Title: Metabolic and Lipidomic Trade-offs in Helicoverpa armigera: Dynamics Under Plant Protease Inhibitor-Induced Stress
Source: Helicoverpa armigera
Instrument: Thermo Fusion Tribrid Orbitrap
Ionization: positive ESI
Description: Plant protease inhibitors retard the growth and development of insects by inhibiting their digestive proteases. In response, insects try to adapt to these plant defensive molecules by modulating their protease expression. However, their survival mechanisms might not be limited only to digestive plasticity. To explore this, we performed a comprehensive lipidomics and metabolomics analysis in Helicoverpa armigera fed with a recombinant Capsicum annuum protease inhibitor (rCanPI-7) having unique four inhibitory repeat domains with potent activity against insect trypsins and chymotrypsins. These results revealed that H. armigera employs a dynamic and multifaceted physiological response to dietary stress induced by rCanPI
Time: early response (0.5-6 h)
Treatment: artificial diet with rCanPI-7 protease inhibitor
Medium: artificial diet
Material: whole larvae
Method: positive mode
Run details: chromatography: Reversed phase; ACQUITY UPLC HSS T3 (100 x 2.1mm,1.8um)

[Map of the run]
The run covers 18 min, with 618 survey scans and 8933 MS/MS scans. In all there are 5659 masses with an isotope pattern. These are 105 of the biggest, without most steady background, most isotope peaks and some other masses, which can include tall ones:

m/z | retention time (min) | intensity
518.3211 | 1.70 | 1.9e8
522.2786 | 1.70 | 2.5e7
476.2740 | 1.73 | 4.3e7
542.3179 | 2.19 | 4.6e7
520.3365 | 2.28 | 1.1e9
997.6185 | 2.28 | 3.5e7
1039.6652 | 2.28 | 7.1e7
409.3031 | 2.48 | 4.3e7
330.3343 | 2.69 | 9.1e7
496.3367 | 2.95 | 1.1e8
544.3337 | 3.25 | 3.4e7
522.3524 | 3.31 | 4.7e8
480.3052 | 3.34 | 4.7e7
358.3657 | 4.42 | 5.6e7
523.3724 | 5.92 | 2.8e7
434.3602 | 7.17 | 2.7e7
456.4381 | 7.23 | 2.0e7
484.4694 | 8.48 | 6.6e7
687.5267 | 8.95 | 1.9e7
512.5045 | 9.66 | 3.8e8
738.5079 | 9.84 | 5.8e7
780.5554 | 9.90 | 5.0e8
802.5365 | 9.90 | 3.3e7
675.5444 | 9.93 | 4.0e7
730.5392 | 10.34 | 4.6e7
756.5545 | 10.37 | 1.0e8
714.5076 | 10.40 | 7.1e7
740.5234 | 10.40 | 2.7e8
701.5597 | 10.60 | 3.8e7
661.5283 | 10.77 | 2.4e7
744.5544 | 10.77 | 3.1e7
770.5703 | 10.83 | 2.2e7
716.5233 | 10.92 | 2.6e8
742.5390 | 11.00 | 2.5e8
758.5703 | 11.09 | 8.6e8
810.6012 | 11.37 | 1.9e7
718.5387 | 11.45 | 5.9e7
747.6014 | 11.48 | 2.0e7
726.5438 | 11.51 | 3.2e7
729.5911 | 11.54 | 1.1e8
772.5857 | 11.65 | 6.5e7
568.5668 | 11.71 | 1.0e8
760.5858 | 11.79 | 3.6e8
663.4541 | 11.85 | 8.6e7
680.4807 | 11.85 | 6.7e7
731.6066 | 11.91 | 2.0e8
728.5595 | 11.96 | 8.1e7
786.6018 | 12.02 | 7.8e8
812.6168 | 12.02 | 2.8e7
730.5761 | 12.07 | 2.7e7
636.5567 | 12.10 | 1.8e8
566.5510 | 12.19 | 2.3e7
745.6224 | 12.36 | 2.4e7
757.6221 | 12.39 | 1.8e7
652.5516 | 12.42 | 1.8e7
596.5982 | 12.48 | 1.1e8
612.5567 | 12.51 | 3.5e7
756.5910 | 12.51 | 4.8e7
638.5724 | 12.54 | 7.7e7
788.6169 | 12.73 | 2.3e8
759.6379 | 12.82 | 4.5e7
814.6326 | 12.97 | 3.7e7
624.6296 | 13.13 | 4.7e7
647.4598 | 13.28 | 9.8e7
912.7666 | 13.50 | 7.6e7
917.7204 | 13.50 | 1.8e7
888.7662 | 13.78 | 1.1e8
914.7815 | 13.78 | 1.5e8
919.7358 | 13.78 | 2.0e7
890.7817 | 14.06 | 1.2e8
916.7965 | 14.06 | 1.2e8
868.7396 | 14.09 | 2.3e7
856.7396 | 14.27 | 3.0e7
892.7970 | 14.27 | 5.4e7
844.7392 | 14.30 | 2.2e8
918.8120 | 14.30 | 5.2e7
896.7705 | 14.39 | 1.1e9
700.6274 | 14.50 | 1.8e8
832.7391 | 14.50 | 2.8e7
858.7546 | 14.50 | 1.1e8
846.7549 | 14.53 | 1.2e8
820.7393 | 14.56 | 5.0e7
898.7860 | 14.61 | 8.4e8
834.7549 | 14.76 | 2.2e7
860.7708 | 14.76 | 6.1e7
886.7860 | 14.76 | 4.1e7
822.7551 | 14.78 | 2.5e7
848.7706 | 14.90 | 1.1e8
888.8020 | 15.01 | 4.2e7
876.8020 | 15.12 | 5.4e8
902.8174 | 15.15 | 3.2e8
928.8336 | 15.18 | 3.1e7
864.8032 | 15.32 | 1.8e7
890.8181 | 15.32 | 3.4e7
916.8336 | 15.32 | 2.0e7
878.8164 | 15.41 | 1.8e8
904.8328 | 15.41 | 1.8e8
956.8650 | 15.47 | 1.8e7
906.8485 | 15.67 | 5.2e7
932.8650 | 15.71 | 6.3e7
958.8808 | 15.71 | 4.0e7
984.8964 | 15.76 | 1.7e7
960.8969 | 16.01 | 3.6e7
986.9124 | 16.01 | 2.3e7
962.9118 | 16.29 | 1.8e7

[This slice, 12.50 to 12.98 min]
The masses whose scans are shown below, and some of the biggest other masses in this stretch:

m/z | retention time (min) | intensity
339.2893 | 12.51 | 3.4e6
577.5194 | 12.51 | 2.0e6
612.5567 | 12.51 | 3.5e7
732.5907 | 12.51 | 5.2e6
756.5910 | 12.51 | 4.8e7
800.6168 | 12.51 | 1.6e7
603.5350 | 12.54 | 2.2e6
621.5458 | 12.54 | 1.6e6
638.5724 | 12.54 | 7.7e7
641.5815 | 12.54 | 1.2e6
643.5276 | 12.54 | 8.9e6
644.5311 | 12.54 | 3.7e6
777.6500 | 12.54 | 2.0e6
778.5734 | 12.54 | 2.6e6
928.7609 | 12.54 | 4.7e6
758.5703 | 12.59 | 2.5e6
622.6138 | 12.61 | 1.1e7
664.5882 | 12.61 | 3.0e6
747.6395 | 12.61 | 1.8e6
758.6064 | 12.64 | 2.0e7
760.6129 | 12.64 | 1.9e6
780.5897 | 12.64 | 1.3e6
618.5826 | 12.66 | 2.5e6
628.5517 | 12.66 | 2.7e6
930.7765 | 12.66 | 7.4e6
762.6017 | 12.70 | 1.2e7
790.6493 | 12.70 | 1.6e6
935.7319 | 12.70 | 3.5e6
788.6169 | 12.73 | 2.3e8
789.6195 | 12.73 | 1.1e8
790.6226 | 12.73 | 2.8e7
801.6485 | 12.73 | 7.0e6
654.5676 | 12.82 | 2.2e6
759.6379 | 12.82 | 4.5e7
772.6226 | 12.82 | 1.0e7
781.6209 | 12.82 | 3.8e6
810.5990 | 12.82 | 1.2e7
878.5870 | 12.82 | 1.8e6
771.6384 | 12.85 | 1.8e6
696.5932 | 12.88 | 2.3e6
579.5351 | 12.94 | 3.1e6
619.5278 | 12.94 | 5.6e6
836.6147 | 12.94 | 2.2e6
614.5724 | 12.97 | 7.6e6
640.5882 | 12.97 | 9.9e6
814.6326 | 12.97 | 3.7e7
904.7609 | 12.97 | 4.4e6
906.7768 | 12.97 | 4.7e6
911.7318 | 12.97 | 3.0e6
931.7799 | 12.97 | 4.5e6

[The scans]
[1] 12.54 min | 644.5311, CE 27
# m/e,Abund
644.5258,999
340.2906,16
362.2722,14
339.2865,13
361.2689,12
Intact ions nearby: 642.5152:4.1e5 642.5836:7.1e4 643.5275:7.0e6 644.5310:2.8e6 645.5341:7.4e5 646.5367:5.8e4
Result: The ion is C39H72NaO5+. The selected precursor is its M+1 isotope peak.

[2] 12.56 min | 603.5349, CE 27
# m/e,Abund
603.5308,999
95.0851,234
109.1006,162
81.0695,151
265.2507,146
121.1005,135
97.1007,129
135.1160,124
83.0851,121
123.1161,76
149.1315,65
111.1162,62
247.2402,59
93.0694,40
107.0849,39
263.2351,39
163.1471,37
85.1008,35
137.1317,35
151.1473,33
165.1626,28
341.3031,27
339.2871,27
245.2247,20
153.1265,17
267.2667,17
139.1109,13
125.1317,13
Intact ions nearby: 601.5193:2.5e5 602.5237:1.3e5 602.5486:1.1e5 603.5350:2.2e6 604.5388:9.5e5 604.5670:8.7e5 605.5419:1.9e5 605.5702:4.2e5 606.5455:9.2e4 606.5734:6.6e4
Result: The ion is C39H71O4+. Estimated probability 1.00. Likely class: Glycerolipids.
Annotated peaks:
- 603.5308 C39H71O4+ precursor
- 341.3031 C21H41O3+
- 339.2871 C21H39O3+
- 267.2667 C18H35O+
- 265.2507 C18H33O+
- 263.2351 C18H31O+
- 247.2402 C18H31+
- 245.2247 C18H29+
- 165.1626 C12H21+
- 163.1471 C12H19+
- 153.1265 C10H17O+
- 151.1473 C11H19+
- 149.1315 C11H17+
- 139.1109 C9H15O+
- 137.1317 C10H17+
- 135.1160 C10H15+
- 125.1317 C9H17+
- 123.1161 C9H15+
- 121.1005 C9H13+
- 111.1162 C8H15+
- 109.1006 C8H13+
- 107.0849 C8H11+
- 97.1007 C7H13+
- 95.0851 C7H11+
- 93.0694 C7H9+
- 85.1008 C6H13+
- 83.0851 C6H11+
- 81.0695 C6H9+

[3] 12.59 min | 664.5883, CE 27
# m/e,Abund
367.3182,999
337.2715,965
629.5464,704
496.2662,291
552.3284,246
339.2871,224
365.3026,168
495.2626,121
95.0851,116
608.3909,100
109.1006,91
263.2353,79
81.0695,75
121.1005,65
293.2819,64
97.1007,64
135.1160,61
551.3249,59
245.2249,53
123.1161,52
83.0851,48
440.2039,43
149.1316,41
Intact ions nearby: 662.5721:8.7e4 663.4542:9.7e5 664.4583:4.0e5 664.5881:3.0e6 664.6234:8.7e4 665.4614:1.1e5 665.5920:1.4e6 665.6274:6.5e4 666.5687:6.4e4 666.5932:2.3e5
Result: The fragments point to diacylglycerol: DG 18:2_20:1, C41H74O5, [M+NH4]+.
Annotated peaks:
- 629.5464 C41H73O4+
- 367.3182 C23H43O3+
- 365.3026 C23H41O3+
- 339.2871 C21H39O3+
- 337.2715 C21H37O3+
- 293.2819 C20H37O+
- 263.2353 C18H31O+
- 245.2249 C18H29+
- 149.1316 C11H17+
- 135.1160 C10H15+
- 123.1161 C9H15+
- 121.1005 C9H13+
- 109.1006 C8H13+
- 97.1007 C7H13+
- 95.0851 C7H11+
- 83.0851 C6H11+
- 81.0695 C6H9+

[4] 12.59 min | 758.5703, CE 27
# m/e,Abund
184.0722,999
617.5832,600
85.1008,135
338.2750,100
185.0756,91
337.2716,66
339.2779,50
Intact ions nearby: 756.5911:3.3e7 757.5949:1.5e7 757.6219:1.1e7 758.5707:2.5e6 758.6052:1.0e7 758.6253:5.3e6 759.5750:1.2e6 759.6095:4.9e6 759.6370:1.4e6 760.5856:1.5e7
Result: Likely formula C42H80NO8P ([M+H]+, ion C42H81NO8P+). Estimated probability 0.95. Likely class: Glycerophospholipids.
Annotated peaks:
- 617.5832 C41H77O3+
- 337.2716 C21H37O3+
- 184.0722 C5H15NO4P+
- 85.1008 C6H13+

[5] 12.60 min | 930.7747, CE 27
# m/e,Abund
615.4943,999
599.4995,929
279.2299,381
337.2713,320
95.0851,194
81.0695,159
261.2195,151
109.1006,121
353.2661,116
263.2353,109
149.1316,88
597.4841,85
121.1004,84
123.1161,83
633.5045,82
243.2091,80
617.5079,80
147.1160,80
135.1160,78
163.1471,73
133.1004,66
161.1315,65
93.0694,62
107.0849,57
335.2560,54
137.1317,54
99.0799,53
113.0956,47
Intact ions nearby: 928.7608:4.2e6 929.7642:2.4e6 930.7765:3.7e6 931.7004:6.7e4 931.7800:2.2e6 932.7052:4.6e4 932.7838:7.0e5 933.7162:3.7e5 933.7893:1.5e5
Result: Ion formula probably C57H104NO8+.
Annotated peaks:
- 633.5045 C39H69O6+
- 617.5079 C39H69O5+
- 615.4943 C39H67O5+
- 599.4995 C39H67O4+
- 597.4841 C39H65O4+
- 353.2661 C21H37O4+
- 337.2713 C21H37O3+
- 335.2560 C21H35O3+
- 279.2299 C18H31O2+
- 263.2353 C18H31O+
- 261.2195 C18H29O+
- 243.2091 C18H27+
- 163.1471 C12H19+
- 161.1315 C12H17+
- 149.1316 C11H17+
- 147.1160 C11H15+
- 137.1317 C10H17+
- 135.1160 C10H15+
- 133.1004 C10H13+
- 123.1161 C9H15+
- 121.1004 C9H13+
- 113.0956 C7H13O+
- 109.1006 C8H13+
- 107.0849 C8H11+
- 99.0799 C6H11O+
- 95.0851 C7H11+
- 93.0694 C7H9+
- 81.0695 C6H9+

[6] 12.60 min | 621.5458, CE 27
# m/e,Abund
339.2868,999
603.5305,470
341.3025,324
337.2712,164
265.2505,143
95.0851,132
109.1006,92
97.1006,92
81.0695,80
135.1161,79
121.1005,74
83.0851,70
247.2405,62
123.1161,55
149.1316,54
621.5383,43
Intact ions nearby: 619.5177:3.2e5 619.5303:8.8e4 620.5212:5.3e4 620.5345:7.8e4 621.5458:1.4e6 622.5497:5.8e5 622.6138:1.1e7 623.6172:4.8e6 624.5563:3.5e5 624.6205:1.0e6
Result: Ion formula probably C39H73O5+.
Annotated peaks:
- 621.5383 C39H73O5+ precursor
- 603.5305 C39H71O4+
- 341.3025 C21H41O3+
- 339.2868 C21H39O3+
- 337.2712 C21H37O3+
- 265.2505 C18H33O+
- 247.2405 C18H31+
- 149.1316 C11H17+
- 135.1161 C10H15+
- 123.1161 C9H15+
- 121.1005 C9H13+
- 109.1006 C8H13+
- 97.1006 C7H13+
- 95.0851 C7H11+
- 83.0851 C6H11+
- 81.0695 C6H9+

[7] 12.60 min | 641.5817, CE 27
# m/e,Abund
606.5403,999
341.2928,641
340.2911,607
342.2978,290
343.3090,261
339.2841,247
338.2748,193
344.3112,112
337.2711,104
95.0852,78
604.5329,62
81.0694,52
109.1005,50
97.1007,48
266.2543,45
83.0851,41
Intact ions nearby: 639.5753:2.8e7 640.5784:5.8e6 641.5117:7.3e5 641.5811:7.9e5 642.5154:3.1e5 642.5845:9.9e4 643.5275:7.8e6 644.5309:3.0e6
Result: Ion formula probably C38H77N2O5+. Another ion of the same compound would help confirm this. Estimated probability 0.83.
Annotated peaks:
- 606.5403 C38H72NO4+
- 343.3090 C23H39N2+
- 341.2928 C23H37N2+
- 337.2711 C21H37O3+
- 109.1005 C8H13+
- 97.1007 C7H13+
- 95.0852 C7H11+
- 83.0851 C6H11+
- 81.0694 C6H9+

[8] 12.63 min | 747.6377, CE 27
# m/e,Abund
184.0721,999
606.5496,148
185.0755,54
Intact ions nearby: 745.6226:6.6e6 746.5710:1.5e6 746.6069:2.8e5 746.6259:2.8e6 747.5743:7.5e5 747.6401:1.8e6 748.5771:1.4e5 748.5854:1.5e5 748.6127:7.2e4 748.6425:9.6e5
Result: Lipid: SM 37:0;O2 (C42H87N2O6P, [M+H]+).
Annotated peaks:
- 184.0721 C5H15NO4P+

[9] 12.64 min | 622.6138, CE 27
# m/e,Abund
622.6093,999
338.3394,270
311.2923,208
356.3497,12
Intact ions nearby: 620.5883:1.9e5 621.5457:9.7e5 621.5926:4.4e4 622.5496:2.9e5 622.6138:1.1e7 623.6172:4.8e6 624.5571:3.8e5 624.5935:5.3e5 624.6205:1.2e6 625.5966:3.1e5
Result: The ion is C40H80NO3+. Estimated probability 1.00. Likely class: Fatty Acyls.
Annotated peaks:
- 622.6093 C40H80NO3+ precursor
- 356.3497 C22H46NO2+
- 338.3394 C22H44NO+
- 311.2923 C20H39O2+

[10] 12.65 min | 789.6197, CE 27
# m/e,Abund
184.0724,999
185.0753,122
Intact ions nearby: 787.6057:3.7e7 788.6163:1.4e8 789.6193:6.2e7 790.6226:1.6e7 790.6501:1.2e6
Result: Probably PC 36:1, C44H86NO8P, as [M+H]+. The selected precursor is its M+1 isotope peak. Estimated probability 0.83.

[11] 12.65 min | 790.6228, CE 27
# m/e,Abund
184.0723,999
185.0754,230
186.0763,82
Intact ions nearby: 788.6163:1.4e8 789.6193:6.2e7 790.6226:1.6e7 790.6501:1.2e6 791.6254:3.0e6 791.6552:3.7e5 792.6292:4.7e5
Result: Probably PC 36:1, C44H86NO8P, as [M+H]+. The selected precursor is its M+2 isotope peak. Estimated probability 0.79.

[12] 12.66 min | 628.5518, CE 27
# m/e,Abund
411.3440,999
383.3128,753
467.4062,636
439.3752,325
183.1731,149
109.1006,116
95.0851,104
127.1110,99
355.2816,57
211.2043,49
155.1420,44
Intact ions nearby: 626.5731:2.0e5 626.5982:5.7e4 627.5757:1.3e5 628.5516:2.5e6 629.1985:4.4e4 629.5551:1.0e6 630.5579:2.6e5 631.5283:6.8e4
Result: triacylglycerol; TG 34:0; C37H70O6; [M+NH4]+. Only the total of carbons and double bonds is known.
Annotated peaks:
- 467.4062 C29H55O4+
- 439.3752 C27H51O4+
- 411.3440 C25H47O4+
- 383.3128 C23H43O4+
- 355.2816 C21H39O4+
- 211.2043 C14H27O+
- 183.1731 C12H23O+
- 155.1420 C10H19O+
- 127.1110 C8H15O+
- 109.1006 C8H13+
- 95.0851 C7H11+

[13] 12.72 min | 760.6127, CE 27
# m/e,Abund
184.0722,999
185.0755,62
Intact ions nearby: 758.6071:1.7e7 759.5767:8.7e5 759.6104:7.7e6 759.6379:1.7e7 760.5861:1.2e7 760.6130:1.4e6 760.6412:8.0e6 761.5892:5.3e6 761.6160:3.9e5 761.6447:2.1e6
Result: A weak lead: PE O-38:2, C43H84NO7P, [M+H]+. The selected precursor is its M+2 isotope peak. Estimated probability 0.62. The spectrum may be mixed.

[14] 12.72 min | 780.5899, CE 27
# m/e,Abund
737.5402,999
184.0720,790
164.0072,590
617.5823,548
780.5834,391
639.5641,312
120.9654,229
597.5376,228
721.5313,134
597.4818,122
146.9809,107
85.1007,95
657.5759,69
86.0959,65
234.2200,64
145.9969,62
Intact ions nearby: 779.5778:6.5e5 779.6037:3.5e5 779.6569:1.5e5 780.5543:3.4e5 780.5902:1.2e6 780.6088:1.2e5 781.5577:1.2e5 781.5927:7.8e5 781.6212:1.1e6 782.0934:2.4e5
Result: The ion is C43H84NNaO7P+. Another ion of the same compound would help confirm this. Estimated probability 0.95.
Annotated peaks:
- 780.5834 C43H84NNaO7P+ precursor
- 737.5402 C41H79NaO7P+
- 657.5759 C41H78NaO4+
- 639.5641 C41H76NaO3+
- 234.2200 C16H28N+
- 164.0072 C2H8NNaO4P+
- 146.9809 C2H5NaO4P+
- 145.9969 C2H6NNaO3P+
- 86.0959 C5H12N+
- 85.1007 C6H13+

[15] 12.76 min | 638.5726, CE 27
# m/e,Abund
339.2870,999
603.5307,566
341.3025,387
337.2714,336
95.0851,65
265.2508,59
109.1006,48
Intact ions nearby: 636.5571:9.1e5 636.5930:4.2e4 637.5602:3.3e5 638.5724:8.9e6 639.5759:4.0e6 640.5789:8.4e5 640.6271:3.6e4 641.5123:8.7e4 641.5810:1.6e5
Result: Elutes with scan 6, and together they fit one molecule, C39H72O5, as [M+H]+ there and [M+NH4]+ here. Lipid: DG 36:2 (C39H72O5, [M+NH4]+).
Annotated peaks:
- 603.5307 C39H71O4+
- 341.3025 C21H41O3+
- 339.2870 C21H39O3+
- 337.2714 C21H37O3+
- 265.2508 C18H33O+
- 109.1006 C8H13+
- 95.0851 C7H11+

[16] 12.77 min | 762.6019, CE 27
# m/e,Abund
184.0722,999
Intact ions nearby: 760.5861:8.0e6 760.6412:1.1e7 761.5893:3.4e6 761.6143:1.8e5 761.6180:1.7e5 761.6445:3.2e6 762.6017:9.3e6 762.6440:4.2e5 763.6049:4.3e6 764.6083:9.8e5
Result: Lipid: PC 34:0 (C42H84NO8P, [M+H]+).
Annotated peaks:
- 184.0722 C5H15NO4P+

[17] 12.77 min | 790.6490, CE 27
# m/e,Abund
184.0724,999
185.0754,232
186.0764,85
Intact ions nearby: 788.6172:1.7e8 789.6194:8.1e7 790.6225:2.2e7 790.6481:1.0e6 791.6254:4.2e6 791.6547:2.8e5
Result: Probably PC O-36:2, C44H86NO7P, as [M+NH4]+. The selected precursor is its M+1 isotope peak. Estimated probability 0.73. The spectrum may be mixed.

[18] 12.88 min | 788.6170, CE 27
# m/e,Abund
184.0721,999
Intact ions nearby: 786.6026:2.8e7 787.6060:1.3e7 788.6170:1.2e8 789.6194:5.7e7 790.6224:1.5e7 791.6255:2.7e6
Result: Likely formula C44H86NO8P ([M+H]+, ion C44H87NO8P+). Estimated probability 0.99. Likely class: Glycerophospholipids.
Annotated peaks:
- 184.0721 C5H15NO4P+

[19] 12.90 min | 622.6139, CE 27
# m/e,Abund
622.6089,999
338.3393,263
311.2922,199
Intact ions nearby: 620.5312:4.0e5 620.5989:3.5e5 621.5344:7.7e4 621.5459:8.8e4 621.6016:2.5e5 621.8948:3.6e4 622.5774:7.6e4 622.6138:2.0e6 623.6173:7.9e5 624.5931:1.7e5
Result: The ion is C40H80NO3+. Estimated probability 1.00. Likely class: Fatty Acyls.
Annotated peaks:
- 622.6089 C40H80NO3+ precursor
- 338.3393 C22H44NO+
- 311.2922 C20H39O2+

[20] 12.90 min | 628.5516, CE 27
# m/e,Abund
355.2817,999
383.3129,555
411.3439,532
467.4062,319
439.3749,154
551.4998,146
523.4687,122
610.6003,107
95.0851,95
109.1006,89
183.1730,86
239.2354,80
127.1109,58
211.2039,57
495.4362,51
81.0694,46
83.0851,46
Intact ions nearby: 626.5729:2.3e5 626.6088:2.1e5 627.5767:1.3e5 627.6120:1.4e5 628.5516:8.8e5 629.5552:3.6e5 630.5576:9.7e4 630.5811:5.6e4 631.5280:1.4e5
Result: [M+NH4]+ of TG 34:0, C37H70O6 (rule-based lipid annotation).
Annotated peaks:
- 551.4998 C35H67O4+
- 523.4687 C33H63O4+
- 495.4362 C31H59O4+
- 467.4062 C29H55O4+
- 439.3749 C27H51O4+
- 411.3439 C25H47O4+
- 383.3129 C23H43O4+
- 355.2817 C21H39O4+
- 239.2354 C16H31O+
- 211.2039 C14H27O+
- 183.1730 C12H23O+
- 127.1109 C8H15O+
- 109.1006 C8H13+
- 95.0851 C7H11+
- 83.0851 C6H11+
- 81.0694 C6H9+

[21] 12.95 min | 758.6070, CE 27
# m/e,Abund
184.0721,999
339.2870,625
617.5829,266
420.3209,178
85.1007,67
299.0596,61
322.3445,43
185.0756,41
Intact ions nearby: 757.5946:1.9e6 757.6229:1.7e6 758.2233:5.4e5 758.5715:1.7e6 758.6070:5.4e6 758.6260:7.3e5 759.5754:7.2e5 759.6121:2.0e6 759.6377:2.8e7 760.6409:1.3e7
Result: The ion is C43H85NO7P+. Estimated probability 0.99.
Annotated peaks:
- 617.5829 C41H77O3+
- 420.3209 C22H47NO4P+
- 339.2870 C21H39O3+
- 322.3445 C22H44N+
- 184.0721 C5H15NO4P+
- 85.1007 C6H13+

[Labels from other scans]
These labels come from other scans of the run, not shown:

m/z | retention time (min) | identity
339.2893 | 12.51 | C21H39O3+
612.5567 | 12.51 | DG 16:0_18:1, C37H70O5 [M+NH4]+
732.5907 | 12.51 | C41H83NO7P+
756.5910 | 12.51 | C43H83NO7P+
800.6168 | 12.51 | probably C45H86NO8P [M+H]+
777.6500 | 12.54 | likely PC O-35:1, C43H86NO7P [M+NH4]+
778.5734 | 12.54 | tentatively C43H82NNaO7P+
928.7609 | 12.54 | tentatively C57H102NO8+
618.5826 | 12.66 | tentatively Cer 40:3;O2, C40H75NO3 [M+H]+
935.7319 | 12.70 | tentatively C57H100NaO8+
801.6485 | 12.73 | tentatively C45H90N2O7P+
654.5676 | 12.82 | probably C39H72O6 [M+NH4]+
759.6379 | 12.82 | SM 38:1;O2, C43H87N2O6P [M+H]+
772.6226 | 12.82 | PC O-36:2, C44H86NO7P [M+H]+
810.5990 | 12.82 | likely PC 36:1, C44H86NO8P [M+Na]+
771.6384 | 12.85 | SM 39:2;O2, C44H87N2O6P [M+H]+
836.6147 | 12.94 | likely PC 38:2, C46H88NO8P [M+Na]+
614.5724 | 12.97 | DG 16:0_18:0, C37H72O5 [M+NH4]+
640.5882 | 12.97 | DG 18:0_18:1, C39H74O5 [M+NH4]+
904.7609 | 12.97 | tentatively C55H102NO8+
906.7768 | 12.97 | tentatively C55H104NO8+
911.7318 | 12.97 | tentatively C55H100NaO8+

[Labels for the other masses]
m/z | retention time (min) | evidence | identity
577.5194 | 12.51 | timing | probably [M+H-H2O]+ of the molecule that gives 612.5567 (DG 16:0_18:1)
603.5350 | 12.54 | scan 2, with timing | probably [M+H-H2O]+ of the molecule that gives 638.5724 (DG 36:2)
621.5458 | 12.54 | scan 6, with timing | probably [M+H]+ of the molecule that gives 638.5724 (DG 36:2)
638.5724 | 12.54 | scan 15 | DG 36:2, C39H72O5 [M+NH4]+
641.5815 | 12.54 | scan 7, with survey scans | probably an isotope peak of 638.5724, and not the ion that its scan alone suggests
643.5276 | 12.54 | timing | probably [M+Na]+ of the molecule that gives 638.5724 (DG 36:2)
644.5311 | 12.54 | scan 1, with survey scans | probably an isotope peak of 643.5276
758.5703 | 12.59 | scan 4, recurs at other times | probably C42H80NO8P [M+H]+ (perhaps background, or a peak's tail)
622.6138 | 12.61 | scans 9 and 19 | C40H80NO3+
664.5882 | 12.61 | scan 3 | DG 18:2_20:1, C41H74O5 [M+NH4]+
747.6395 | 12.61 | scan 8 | SM 37:0;O2, C42H87N2O6P [M+H]+
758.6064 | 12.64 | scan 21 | C43H85NO7P+
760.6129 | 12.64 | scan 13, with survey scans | probably an isotope peak of 758.6064
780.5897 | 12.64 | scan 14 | probably C43H84NNaO7P+
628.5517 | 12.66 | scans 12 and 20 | TG 34:0, C37H70O6 [M+NH4]+
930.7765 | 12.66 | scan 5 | tentatively C57H104NO8+
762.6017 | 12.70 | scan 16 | PC 34:0, C42H84NO8P [M+H]+
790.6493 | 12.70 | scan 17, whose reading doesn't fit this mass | no label
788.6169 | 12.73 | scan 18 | probably C44H86NO8P [M+H]+
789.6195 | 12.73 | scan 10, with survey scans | probably an isotope peak of 788.6169
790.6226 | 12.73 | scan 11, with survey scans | probably an isotope peak of 788.6169
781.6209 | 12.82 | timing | probably [M+Na]+ of the molecule that gives 759.6379 (SM 38:1;O2)
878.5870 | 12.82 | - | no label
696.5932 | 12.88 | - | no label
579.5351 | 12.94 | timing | probably [M+H-H2O]+ of the molecule that gives 614.5724 (DG 16:0_18:0)
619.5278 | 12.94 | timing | probably [M+Na]+ of the molecule that gives 614.5724 (DG 16:0_18:0)
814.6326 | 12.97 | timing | probably [M+H]+ of the molecule that gives 836.6147 (likely PC 38:2)
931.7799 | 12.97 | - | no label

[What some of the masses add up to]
- At 12.51 min, 2 masses probably come from one molecule, DG 16:0_18:1 (C37H70O5): 612.5567 [M+NH4]+ and 577.5194 [M+H-H2O]+.
- At 12.54 min, 4 masses probably come from one molecule, DG 36:2 (C39H72O5): 638.5724 [M+NH4]+, 621.5458 [M+H]+, 643.5276 [M+Na]+ and 603.5350 [M+H-H2O]+.
- At 12.82 min, 2 masses probably come from one molecule, SM 38:1;O2 (C43H87N2O6P): 759.6379 [M+H]+ and 781.6209 [M+Na]+.
- At 12.94 min, 2 masses probably come from one molecule, likely PC 38:2 (C46H88NO8P): 836.6147 [M+Na]+ and 814.6326 [M+H]+.
- At 12.97 min, 3 masses probably come from one molecule, DG 16:0_18:0 (C37H72O5): 614.5724 [M+NH4]+, 619.5278 [M+Na]+ and 579.5351 [M+H-H2O]+.